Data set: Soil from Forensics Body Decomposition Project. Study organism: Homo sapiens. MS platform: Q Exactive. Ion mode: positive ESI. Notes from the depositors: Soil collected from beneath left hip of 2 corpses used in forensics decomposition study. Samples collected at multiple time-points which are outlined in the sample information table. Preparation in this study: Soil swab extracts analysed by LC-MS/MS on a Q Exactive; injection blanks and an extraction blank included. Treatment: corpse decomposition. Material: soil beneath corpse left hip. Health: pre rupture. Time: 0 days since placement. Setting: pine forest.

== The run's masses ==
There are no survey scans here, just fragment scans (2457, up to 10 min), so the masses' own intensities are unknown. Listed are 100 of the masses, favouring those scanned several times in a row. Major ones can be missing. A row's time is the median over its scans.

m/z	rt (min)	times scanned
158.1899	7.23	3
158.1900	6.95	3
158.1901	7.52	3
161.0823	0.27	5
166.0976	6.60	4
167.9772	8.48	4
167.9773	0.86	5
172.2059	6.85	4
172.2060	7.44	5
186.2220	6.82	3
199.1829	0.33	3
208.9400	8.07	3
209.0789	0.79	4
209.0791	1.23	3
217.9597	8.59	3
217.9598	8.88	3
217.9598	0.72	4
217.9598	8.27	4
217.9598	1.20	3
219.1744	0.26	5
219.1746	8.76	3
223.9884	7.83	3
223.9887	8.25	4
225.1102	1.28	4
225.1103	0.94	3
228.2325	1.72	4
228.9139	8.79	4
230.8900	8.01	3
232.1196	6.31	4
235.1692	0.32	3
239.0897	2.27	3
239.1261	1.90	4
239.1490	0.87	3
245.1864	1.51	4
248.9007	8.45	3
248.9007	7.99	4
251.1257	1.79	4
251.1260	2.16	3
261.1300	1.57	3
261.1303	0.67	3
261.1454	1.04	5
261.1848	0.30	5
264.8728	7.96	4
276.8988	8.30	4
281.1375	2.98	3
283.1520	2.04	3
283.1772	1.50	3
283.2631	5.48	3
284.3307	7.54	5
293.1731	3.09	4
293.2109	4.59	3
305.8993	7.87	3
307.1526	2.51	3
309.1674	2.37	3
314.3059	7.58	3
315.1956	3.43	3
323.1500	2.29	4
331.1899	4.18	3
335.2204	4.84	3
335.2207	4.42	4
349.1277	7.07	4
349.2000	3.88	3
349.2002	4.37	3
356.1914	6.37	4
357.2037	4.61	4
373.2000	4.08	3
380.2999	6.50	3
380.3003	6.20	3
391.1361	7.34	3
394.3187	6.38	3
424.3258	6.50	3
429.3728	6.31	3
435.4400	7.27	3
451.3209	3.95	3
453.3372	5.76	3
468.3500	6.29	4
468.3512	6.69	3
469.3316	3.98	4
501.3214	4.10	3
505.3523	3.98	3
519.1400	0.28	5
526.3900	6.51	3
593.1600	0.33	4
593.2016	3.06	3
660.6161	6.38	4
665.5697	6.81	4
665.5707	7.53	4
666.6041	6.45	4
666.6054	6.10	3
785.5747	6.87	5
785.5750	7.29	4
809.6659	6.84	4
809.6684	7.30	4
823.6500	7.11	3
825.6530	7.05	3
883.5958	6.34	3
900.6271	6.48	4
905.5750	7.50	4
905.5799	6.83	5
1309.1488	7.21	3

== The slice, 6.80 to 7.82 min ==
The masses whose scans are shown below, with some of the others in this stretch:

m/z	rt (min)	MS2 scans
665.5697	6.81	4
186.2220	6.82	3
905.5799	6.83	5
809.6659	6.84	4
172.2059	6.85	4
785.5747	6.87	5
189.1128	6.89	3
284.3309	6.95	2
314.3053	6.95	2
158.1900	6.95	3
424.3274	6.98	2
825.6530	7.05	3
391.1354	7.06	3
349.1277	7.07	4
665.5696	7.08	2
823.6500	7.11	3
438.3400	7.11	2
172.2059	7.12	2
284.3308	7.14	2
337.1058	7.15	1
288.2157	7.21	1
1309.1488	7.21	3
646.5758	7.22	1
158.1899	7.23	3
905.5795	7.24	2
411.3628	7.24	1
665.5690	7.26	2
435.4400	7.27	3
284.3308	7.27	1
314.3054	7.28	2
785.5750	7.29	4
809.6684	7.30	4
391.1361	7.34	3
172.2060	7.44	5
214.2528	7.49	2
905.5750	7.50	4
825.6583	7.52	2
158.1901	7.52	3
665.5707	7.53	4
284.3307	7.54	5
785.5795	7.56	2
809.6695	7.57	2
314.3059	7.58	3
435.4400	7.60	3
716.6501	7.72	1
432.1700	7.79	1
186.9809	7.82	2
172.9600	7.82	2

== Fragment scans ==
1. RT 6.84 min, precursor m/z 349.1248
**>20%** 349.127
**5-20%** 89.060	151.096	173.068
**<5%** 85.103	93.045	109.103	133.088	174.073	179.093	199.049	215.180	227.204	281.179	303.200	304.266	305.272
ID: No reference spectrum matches. Ranked ion formulas (unconfirmed): C13H21N2O9+, score 0.14. Fragments with one fitting formula: 89.060 C4H9O2+. Possible markers: 89.060 (polyethylene glycol unit).

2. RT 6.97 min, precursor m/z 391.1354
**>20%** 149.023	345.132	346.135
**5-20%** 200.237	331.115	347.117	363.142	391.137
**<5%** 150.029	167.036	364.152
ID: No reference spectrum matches. No confident formula. Mass differences fit CO to 363.142, CH2O2 to 345.132, C2H4O2 to 331.115.

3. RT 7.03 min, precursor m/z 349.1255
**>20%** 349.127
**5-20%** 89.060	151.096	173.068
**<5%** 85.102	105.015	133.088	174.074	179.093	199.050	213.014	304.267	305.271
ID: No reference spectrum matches. No confident formula. Fragments with one fitting formula: 89.060 C4H9O2+, 85.102 C6H13+. Possible markers: 89.060 (polyethylene glycol unit).

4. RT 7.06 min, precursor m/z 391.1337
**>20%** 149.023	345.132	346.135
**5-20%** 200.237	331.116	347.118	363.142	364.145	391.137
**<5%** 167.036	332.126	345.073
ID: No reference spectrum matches. Ranked ion formulas (unconfirmed): C15H23N2O10+, score 0.52. The first would be C15H22N2O10 as [M+H]+.

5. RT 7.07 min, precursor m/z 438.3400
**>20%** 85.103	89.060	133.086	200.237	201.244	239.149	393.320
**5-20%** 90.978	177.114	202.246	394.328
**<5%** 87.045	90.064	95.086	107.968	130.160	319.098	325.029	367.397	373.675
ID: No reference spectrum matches. Ranked ion formulas (unconfirmed): C22H48NO7+, score 0.21. Mass differences fit CH3NO to 393.320. Fragments with one fitting formula: 89.060 C4H9O2+. Possible markers: 89.060 (polyethylene glycol unit).

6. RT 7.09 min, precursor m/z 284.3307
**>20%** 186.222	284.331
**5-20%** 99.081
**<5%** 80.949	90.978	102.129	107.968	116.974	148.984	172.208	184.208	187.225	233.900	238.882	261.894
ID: Ion formula probably C19H42N+. A better scan would help confirm this.

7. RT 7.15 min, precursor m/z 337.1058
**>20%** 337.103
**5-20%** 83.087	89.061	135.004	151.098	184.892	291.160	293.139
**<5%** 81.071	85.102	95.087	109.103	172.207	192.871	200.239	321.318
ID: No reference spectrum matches. No confident formula. Fragments with one fitting formula: 95.087 C7H11+, 85.102 C6H13+, 83.087 C6H11+, 81.071 C6H9+.

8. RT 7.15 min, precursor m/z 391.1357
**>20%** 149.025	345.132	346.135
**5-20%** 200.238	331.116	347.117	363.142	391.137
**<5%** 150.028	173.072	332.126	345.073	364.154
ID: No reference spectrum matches. No confident formula. Mass differences fit CO to 363.142, CH2O2 to 345.132, C2H4O2 to 331.116.

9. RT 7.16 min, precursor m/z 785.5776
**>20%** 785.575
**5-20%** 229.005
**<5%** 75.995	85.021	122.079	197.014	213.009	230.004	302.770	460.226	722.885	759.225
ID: A weak lead: PE 38:4, C43H78NO8P, [M+NH4]+. A better scan would help confirm this.

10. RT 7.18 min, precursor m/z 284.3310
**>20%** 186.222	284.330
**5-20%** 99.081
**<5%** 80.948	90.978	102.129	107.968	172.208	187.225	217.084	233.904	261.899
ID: Ion formula probably C19H42N+. This spectrum alone may not be enough to confirm it.

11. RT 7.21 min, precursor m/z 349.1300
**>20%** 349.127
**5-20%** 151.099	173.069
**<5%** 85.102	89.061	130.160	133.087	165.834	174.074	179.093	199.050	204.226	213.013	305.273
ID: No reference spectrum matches. No confident formula. Fragments with one fitting formula: 130.160 C8H20N+, 85.102 C6H13+.

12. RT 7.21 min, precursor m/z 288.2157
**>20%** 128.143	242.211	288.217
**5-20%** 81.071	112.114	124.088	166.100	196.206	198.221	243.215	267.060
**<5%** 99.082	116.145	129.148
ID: Ion formula probably C15H30NO4+.

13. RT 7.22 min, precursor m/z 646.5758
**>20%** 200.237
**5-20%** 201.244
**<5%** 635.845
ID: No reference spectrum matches. Ranked ion formulas (unconfirmed): C41H76NO4+, score 0.46.

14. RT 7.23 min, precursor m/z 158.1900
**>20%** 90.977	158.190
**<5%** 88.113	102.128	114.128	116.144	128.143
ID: Ion formula probably C10H24N+. This spectrum alone may not be enough to confirm it.

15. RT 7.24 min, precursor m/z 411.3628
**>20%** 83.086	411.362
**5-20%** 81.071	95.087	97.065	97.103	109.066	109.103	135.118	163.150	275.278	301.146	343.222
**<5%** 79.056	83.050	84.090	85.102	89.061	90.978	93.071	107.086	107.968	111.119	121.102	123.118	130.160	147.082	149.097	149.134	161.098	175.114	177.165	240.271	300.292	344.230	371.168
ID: Composition C29H47O+; not identified further. A better scan would help confirm this.

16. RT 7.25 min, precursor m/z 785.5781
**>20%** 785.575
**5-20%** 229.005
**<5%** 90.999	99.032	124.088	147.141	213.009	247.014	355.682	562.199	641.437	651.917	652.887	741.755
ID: A weak lead: PE 38:4, C43H78NO8P, [M+NH4]+. A better scan would help confirm this.

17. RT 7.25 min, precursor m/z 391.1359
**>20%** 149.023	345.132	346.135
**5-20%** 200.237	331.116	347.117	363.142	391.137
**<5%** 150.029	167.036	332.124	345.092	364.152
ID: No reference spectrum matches. Ranked ion formulas (unconfirmed): C15H23N2O10+, score 0.50. The first would be C15H22N2O10 as [M+H]+. Mass differences fit CO to 363.142, CH2O2 to 345.132, C2H4O2 to 331.116.

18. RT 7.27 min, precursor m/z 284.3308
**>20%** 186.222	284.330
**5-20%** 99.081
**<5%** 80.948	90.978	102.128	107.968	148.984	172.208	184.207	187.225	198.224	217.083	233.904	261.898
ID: Ion formula probably C19H42N+. This spectrum alone may not be enough to confirm it.

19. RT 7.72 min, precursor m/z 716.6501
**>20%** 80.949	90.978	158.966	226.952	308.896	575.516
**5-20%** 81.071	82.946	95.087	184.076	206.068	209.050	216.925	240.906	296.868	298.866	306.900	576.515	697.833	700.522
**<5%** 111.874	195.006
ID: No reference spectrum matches. No confident formula. Fragments with one fitting formula: 95.087 C7H11+, 81.071 C6H9+.

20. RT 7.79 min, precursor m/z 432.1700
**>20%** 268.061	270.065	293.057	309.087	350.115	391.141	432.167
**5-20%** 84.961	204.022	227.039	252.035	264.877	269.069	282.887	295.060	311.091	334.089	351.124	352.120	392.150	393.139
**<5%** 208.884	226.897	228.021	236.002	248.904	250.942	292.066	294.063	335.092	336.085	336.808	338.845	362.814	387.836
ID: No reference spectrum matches. No confident formula.

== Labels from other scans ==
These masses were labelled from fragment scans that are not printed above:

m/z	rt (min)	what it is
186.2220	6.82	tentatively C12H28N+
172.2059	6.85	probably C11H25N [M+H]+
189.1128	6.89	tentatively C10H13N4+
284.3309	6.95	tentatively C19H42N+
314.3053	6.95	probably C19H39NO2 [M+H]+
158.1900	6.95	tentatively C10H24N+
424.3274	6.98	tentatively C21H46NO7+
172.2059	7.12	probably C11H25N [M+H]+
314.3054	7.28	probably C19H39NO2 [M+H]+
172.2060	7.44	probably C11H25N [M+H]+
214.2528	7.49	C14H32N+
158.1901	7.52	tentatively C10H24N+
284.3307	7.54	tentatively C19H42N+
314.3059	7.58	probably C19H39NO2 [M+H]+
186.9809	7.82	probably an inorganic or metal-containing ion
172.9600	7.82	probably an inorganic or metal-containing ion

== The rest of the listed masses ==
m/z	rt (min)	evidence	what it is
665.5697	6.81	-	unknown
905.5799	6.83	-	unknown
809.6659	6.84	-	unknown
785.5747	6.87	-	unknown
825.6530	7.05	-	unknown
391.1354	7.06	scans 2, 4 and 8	unknown
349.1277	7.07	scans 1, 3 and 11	unknown
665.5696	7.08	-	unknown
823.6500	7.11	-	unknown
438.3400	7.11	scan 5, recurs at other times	unknown (perhaps background, or a peak's tail)
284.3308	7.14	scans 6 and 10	tentatively C19H42N+
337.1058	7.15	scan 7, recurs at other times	unknown (perhaps background, or a peak's tail)
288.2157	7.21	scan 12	tentatively C15H30NO4+
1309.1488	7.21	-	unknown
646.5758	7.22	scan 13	unknown
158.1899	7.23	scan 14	tentatively C10H24N+
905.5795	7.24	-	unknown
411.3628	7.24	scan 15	probably C29H47O+
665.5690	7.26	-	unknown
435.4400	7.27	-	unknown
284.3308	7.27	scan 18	tentatively C19H42N+
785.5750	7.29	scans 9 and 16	tentatively PE 38:4, C43H78NO8P [M+NH4]+
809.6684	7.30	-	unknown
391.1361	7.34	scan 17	unknown
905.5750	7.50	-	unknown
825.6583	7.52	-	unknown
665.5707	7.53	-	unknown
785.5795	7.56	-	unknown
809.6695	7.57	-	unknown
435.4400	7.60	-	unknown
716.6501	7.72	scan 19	unknown
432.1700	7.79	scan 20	unknown